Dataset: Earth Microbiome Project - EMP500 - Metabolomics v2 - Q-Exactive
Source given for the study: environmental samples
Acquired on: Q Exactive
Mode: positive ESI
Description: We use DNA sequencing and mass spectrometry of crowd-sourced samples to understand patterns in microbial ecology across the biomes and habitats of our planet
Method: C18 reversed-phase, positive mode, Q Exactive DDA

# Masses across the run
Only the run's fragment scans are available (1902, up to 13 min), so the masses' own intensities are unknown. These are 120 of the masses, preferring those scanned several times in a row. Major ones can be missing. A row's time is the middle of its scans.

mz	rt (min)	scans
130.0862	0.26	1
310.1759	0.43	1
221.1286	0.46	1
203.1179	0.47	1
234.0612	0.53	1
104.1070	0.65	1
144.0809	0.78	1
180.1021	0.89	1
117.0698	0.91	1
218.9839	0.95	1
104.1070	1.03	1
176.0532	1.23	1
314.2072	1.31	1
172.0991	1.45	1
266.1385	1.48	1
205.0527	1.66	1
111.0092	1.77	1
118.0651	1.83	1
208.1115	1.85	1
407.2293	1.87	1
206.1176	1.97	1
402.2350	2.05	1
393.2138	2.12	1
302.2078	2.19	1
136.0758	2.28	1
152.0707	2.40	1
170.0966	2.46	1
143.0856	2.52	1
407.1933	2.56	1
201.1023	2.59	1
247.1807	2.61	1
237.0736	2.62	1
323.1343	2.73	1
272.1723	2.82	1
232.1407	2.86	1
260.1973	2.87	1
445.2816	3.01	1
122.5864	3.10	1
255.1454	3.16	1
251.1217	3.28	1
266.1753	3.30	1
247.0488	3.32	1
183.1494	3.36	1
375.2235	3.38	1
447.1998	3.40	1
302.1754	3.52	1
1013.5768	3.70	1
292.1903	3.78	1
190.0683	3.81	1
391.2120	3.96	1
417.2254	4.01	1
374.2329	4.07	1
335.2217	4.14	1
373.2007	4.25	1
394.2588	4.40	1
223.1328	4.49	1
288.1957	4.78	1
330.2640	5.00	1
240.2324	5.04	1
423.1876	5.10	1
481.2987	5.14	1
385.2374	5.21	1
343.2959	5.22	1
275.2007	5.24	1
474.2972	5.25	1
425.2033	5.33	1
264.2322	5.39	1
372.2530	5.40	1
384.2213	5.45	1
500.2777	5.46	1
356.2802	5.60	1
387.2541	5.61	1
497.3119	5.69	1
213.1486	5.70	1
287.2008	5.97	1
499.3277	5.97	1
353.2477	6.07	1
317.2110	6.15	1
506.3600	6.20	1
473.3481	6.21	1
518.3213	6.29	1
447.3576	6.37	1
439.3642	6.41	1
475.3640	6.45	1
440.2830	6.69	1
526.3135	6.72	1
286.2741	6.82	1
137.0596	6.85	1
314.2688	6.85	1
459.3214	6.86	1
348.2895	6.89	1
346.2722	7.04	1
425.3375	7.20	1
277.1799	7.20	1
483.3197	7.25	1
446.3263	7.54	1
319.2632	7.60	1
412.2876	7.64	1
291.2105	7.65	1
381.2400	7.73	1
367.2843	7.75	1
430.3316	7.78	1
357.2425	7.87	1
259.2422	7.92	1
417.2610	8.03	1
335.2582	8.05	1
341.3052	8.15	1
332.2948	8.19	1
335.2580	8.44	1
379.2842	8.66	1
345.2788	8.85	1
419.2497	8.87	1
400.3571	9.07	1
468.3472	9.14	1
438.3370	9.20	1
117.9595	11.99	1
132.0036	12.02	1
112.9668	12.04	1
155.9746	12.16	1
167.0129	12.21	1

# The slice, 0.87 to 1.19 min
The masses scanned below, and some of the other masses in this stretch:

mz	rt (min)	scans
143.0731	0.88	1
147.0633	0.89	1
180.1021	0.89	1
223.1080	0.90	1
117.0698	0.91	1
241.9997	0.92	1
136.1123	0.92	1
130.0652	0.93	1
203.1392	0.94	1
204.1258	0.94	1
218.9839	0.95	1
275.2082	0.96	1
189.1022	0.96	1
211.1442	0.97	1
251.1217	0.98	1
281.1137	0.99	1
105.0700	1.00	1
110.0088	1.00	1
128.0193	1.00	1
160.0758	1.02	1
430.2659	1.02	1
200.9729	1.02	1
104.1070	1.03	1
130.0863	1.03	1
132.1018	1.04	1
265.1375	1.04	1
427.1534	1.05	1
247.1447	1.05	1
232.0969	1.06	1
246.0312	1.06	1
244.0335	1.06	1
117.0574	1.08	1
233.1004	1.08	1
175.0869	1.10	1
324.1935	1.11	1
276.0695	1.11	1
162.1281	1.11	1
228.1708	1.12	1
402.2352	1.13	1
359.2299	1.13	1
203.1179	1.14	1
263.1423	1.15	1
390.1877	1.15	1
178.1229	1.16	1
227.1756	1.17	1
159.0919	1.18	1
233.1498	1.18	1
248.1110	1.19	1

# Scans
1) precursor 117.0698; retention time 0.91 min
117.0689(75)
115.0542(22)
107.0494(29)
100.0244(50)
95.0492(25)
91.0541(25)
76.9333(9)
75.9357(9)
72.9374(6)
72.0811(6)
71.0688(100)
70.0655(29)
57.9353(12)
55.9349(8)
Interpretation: Low-mass fragments fit 115.0542 C9H7+, 91.0541 C7H7+.

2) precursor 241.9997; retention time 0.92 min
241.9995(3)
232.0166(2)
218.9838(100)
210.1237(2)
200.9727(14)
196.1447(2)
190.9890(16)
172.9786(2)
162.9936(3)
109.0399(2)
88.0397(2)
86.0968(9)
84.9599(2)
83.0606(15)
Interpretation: Reads as inorganic or metal-containing ion.

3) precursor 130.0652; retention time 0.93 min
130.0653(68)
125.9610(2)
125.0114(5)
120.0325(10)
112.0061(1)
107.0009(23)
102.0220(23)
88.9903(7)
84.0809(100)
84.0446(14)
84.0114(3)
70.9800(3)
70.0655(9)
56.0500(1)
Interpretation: Tentative composition C9H8N+. A better scan would help confirm this. Much of the strong signal is not assigned to this ion.

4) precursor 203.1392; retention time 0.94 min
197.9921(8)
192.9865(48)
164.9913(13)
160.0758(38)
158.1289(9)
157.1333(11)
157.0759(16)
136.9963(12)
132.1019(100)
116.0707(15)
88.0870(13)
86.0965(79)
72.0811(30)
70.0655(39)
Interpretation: Likely formula C9H18N2O3 ([M+H]+, ion C9H19N2O3+). Class: Carboxylic acids and derivatives.
Structure candidates for C9H18N2O3 [M+H]+, most likely first:
  Ala-Ile, CCC(C)C(NC(=O)C(C)N)C(=O)O, p=0.47
  Ala-Leu, CC(C)CC(NC(=O)C(C)N)C(=O)O, p=0.15
  other, p=0.38
Fragment ions:
  70.0655 C4H8N+
  72.0811 C4H10N+
  86.0965 C5H12N+
  116.0707 C5H10NO2+
  132.1019 C6H14NO2+
  157.1333 C8H17N2O+

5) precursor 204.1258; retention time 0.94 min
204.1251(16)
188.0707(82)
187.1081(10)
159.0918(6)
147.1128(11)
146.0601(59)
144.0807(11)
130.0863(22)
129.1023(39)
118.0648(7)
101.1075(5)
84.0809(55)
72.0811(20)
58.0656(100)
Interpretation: Low-mass fragments fit 159.0918 C10H11N2+, 144.0807 C10H10N+, 84.0809 C5H10N+, 72.0811 C4H10N+, 58.0656 C3H8N+.

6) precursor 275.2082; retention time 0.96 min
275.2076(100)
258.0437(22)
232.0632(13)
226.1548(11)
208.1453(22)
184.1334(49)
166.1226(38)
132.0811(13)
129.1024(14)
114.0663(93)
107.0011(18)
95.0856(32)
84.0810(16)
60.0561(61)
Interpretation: Formula candidates: C12H27N4O3+ 0.81. Top candidate: [M+H]+ of C12H26N4O3. Assuming C12H27N4O3+: assigned ions: 226.1548 C11H20N3O2+, 208.1453 C11H18N3O+, 184.1334 C10H18NO2+, 166.1226 C10H16NO+, 132.0811 C9H10N+, 129.1024 C6H13N2O+, 114.0663 C4H8N3O+, 95.0856 C7H11+, 84.0810 C5H10N+.

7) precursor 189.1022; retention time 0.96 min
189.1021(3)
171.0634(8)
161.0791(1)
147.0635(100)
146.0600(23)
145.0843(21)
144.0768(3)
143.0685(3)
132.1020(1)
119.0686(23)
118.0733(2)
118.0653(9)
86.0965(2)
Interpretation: Reads as siloxane background ion.

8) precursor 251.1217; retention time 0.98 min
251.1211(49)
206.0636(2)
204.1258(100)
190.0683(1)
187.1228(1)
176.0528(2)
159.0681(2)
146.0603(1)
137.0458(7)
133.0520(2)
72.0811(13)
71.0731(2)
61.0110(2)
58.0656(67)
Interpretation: Formula candidates: C13H19N2OS+ 0.69. Top candidate: [M+H]+ of C13H18N2OS. Assuming C13H19N2OS+: fragment formulas: 72.0811 C4H10N+, 58.0656 C3H8N+.

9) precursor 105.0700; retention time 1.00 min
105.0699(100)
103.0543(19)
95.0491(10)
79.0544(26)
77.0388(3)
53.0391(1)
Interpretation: Ion formula C8H9+; adduct and structure open.

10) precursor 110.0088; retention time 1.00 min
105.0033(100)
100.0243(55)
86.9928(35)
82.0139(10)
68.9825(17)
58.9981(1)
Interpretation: Probably not a sample metabolite as such: magnesium adduct ion, MgC3H4NO2+.

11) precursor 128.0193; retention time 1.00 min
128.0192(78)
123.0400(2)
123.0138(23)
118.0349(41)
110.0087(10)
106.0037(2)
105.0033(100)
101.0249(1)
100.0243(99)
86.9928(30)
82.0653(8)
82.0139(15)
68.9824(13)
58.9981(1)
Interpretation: Probably not a sample metabolite as such: magnesium adduct ion, MgC3H6NO3+.

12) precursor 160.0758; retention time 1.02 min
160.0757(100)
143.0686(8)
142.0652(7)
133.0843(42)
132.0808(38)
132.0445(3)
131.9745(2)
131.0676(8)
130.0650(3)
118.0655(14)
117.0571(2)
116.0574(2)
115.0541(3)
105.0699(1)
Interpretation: Likely formula C10H9NO ([M+H]+, ion C10H10NO+).
Fragment ions:
  115.0541 C9H7+
  118.0655 C8H8N+
  130.0650 C9H8N+
  132.0445 C8H6NO+
  132.0808 C9H10N+
  142.0652 C10H8N+
  160.0757 precursor

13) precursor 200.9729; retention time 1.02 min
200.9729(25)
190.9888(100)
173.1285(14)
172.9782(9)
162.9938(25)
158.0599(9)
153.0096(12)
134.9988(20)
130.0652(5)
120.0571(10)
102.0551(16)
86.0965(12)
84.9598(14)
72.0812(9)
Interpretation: Probably not a sample metabolite as such: calcium adduct ion, CaC8H3NO3+. A better scan would help confirm this.

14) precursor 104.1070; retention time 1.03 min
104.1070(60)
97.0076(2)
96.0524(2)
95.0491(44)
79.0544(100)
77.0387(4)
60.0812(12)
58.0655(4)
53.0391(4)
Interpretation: Ion formula C5H14NO+; adduct and structure open.

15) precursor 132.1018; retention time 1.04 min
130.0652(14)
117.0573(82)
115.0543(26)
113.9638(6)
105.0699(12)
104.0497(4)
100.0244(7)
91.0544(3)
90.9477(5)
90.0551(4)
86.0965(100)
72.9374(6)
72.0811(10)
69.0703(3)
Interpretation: Likely formula C6H13NO2 ([M+H]+, ion C6H14NO2+).

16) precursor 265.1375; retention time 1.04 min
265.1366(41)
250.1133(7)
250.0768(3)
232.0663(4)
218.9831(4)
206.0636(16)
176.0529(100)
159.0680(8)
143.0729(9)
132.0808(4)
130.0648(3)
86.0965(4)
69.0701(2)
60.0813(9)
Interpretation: Formula candidates: C14H21N2OS+ 0.24. Losses from the precursor: C3H9N to 206.0636. Low-mass fragments fit 60.0813 C3H10N+.

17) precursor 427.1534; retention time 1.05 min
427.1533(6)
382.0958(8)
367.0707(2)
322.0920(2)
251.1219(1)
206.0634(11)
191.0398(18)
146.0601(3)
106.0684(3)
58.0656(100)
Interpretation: Tentative composition C19H27N2O7S+.
Fragment ions:
  58.0656 C3H8N+
  191.0398 C10H9NOS+•
  206.0634 C11H12NOS+
  382.0958 C17H20NO7S+
  427.1533 precursor

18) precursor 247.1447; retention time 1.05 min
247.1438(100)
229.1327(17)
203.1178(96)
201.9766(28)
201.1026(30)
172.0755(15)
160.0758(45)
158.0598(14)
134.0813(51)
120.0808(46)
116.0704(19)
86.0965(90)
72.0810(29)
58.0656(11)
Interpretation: Tentative composition C14H19N2O2+. A better scan would help confirm this.
Fragment ions:
  58.0656 C3H8N+
  72.0810 C4H10N+
  86.0965 C5H12N+
  116.0704 C5H10NO2+
  120.0808 C8H10N+
  158.0598 C10H8NO+
  160.0758 C10H10NO+
  172.0755 C11H10NO+
  201.1026 C12H13N2O+
  203.1178 C12H15N2O+
  229.1327 C14H17N2O+
  247.1438 precursor

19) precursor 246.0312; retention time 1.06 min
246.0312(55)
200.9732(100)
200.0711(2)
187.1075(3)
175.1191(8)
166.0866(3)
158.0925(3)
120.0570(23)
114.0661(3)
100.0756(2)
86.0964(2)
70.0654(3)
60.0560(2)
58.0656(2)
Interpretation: Formula candidates: C13H9ClNO2+ 0.33. Losses from the precursor: C2H7N to 200.9732.

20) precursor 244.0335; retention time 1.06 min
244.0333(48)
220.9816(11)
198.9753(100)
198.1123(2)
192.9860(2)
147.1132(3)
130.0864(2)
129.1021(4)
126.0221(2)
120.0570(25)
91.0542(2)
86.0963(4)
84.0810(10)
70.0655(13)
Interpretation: Likely formula C10H14BrNO ([M+H]+, ion C10H15BrNO+).
Structure candidates for C10H14BrNO [M+H]+, most likely first:
  2-bromo-4-[2-(dimethylamino)ethyl]phenol, CN(C)CCc1ccc(O)c(Br)c1 (in silico), p=0.12
  other, p=0.88
Fragment ions:
  70.0655 C4H8N+
  84.0810 C5H10N+
  120.0570 C8H8O+•
  198.9753 C8H8BrO+
  244.0333 precursor

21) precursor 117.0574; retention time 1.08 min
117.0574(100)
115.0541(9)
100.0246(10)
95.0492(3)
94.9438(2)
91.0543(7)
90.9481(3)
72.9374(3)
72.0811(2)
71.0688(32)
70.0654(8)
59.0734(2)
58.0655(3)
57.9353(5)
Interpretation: Unassigned.

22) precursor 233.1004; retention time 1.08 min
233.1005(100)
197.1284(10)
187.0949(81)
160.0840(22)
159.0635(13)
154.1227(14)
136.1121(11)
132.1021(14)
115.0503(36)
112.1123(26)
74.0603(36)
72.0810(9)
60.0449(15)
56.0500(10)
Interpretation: Tentative composition C13H14NO3+. What was isolated is the M+1 isotope of that ion.

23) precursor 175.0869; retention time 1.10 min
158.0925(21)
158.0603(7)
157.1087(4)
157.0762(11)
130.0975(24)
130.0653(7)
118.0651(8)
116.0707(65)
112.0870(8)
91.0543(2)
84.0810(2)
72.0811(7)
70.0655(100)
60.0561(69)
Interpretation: Tentative composition C10H11N2O+. A better scan would help confirm this.

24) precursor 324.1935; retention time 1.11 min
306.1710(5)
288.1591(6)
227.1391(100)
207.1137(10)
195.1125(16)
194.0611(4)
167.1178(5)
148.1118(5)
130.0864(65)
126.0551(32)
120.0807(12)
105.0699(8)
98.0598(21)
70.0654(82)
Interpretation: Low-mass fragments fit 167.1178 C9H15N2O+, 148.1118 C10H14N+, 130.0864 C6H12NO2+, 126.0551 C6H8NO2+, 120.0807 C8H10N+, 105.0699 C8H9+, 98.0598 C5H8NO+, 70.0654 C4H8N+.

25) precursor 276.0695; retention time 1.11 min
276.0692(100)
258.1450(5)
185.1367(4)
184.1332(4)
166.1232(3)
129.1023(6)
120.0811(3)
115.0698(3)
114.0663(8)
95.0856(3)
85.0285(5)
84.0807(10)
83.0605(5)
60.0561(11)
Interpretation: Low-mass fragments fit 120.0811 C8H10N+, 114.0663 C4H8N3O+, 95.0856 C7H11+, 85.0285 C4H5O2+, 84.0807 C5H10N+, 83.0605 C4H7N2+.

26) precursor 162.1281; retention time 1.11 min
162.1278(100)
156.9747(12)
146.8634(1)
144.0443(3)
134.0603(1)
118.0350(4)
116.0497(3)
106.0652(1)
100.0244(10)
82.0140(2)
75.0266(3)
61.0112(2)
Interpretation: Losses from the precursor: C4H8 to 106.0652. Low-mass fragments fit 106.0652 C7H8N+.

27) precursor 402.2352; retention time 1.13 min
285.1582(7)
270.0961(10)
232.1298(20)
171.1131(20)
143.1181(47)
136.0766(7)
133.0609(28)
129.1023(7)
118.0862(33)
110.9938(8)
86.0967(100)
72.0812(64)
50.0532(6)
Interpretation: Tentative composition C17H32N5O6+.
Structure candidates for C17H31N5O6 [M+H]+, most likely first:
  CCC(C)C(NC(=O)CNC(=O)CNC(=O)CN)C(=O)NC(C(=O)O)C(C)C (in silico), p=0.08
  CC(C)CC(NC(=O)CN)C(=O)NCC(=O)NCC(=O)NC(C(=O)O)C(C)C, p=0.04
  other, p=0.88
Fragment ions:
  72.0812 C4H10N+
  86.0967 C5H12N+
  118.0862 C5H12NO2+
  129.1023 C6H13N2O+
  133.0609 C4H9N2O3+
  136.0766 C8H10NO+
  143.1181 C7H15N2O+
  171.1131 C8H15N2O2+
  232.1298 C9H18N3O4+
  270.0961 C10H14N4O5+•

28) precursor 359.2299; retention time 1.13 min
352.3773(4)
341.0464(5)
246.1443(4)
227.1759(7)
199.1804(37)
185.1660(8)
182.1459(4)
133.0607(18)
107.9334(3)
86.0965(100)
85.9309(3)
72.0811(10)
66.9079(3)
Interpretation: Tentatively Ile-Leu-Asn, CCC(C)C(N)C(=O)NC(CC(C)C)C(=O)NC(CC(N)=O)C(=O)O or a related isomer (C16H30N4O5, [M+H]+). Class: Polypeptides.
Structure candidates for C16H30N4O5 [M+H]+, most likely first:
  Ile-Leu-Asn, CCC(C)C(N)C(=O)NC(CC(C)C)C(=O)NC(CC(N)=O)C(=O)O, p=0.11
  Leu-Leu-Asn, CC(C)CC(N)C(=O)NC(CC(C)C)C(=O)NC(CC(N)=O)C(=O)O, p=0.06
  Leu-Ile-Asn, CCC(C)C(NC(=O)C(N)CC(C)C)C(=O)NC(CC(N)=O)C(=O)O, p=0.05
  Ile-Ile-Asn, CCC(C)C(N)C(=O)NC(C(=O)NC(CC(N)=O)C(=O)O)C(C)CC, p=0.05
  other, p=0.73
Fragment ions:
  72.0811 C4H10N+
  86.0965 C5H12N+
  133.0607 C4H9N2O3+
  199.1804 C11H23N2O+
  227.1759 C12H23N2O2+
  246.1443 C10H20N3O4+

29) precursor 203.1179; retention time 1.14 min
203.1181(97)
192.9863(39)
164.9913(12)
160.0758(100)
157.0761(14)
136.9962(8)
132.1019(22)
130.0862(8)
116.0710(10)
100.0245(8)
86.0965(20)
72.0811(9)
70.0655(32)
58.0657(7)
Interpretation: Tentative composition C12H15N2O+.
Fragment ions:
  58.0657 C3H8N+
  70.0655 C4H8N+
  72.0811 C4H10N+
  157.0761 C10H9N2+
  160.0758 C10H10NO+
  203.1181 precursor

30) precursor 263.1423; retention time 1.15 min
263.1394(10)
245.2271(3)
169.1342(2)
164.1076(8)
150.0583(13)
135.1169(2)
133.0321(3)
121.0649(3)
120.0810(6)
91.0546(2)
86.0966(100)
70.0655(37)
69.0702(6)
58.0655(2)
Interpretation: Likely formula C11H22N2O3S ([M+H]+, ion C11H23N2O3S+). Class: Carboxylic acids and derivatives.
Structure candidates for C11H22N2O3S [M+H]+, most likely first:
  Leu-met, CSCCC(NC(=O)C(N)CC(C)C)C(=O)O, p=0.17
  H-Ile-Met-OH, CCC(C)C(N)C(=O)NC(CCSC)C(=O)O, p=0.07
  other, p=0.76
Fragment ions:
  69.0702 C5H9+
  70.0655 C4H8N+
  86.0966 C5H12N+
  120.0810 C8H10N+
  150.0583 C5H12NO2S+
  164.1076 C10H14NO+
  263.1394 precursor

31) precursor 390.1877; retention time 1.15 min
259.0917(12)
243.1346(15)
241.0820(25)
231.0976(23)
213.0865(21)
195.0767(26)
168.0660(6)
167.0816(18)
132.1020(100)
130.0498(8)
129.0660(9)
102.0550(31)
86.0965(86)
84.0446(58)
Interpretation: Tentatively Glu-Glu-Leu, CC(C)CC(NC(=O)C(CCC(=O)O)NC(=O)C(N)CCC(=O)O)C(=O)O or a related isomer (C16H27N3O8, [M+H]+). Class: Polypeptides.
Structure candidates for C16H27N3O8 [M+H]+, most likely first:
  Glu-Glu-Leu, CC(C)CC(NC(=O)C(CCC(=O)O)NC(=O)C(N)CCC(=O)O)C(=O)O, p=0.34
  Glu-Glu-Ile, CCC(C)C(NC(=O)C(CCC(=O)O)NC(=O)C(N)CCC(=O)O)C(=O)O, p=0.10
  other, p=0.56
Fragment ions:
  84.0446 C4H6NO+
  86.0965 C5H12N+
  102.0550 C4H8NO2+
  129.0660 C5H9N2O2+
  130.0498 C5H8NO3+
  132.1020 C6H14NO2+
  167.0816 C8H11N2O2+
  168.0660 C8H10NO3+
  195.0767 C9H11N2O3+
  213.0865 C9H13N2O4+
  231.0976 C9H15N2O5+
  241.0820 C10H13N2O5+
  243.1346 C11H19N2O4+
  259.0917 C10H15N2O6+

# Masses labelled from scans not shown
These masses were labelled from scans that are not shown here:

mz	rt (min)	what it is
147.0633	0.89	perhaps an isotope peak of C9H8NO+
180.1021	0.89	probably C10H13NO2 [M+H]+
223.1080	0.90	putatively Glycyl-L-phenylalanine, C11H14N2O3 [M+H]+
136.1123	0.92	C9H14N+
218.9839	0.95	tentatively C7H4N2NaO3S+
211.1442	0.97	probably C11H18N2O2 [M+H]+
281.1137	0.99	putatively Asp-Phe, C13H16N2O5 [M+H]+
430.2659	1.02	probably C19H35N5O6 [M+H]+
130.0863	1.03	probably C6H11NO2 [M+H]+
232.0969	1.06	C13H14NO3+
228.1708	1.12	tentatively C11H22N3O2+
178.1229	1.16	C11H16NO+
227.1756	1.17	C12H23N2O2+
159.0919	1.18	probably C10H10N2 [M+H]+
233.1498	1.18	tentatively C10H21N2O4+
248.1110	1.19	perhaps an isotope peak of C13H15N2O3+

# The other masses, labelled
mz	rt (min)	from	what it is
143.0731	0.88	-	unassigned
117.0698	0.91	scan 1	unassigned
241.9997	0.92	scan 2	probably an inorganic or metal-containing ion
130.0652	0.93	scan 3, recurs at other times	tentatively C9H8N+ (the spectrum may be mixed) (perhaps background, or a peak's tail)
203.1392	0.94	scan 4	probably C9H18N2O3 [M+H]+
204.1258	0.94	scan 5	unassigned
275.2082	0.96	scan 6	unassigned
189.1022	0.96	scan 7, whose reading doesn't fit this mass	unassigned
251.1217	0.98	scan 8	unassigned
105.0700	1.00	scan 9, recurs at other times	probably C8H9+ (perhaps background, or a peak's tail)
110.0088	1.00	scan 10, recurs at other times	probably a magnesium adduct ion (perhaps background, or a peak's tail)
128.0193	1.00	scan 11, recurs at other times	probably a magnesium adduct ion (perhaps background, or a peak's tail)
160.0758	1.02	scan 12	probably C10H9NO [M+H]+
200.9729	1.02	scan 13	probably a calcium adduct ion
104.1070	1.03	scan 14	probably C5H14NO+
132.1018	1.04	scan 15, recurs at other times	probably C6H13NO2 [M+H]+ (perhaps background, or a peak's tail)
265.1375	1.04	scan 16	unassigned
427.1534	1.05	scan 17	tentatively C19H27N2O7S+
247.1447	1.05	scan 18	tentatively C14H19N2O2+
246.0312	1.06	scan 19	unassigned
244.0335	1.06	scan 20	probably C10H14BrNO [M+H]+
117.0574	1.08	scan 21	unassigned
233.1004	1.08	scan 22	perhaps an isotope peak of C13H14NO3+
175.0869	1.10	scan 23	tentatively C10H11N2O+
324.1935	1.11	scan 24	unassigned
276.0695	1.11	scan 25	unassigned
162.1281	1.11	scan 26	unassigned
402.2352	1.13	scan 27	tentatively C17H32N5O6+
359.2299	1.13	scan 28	tentatively Ile-Leu-Asn or an isomer, C16H30N4O5 [M+H]+
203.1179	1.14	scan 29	tentatively C12H15N2O+
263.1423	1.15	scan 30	probably C11H22N2O3S [M+H]+
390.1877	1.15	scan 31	tentatively Glu-Glu-Leu or an isomer, C16H27N3O8 [M+H]+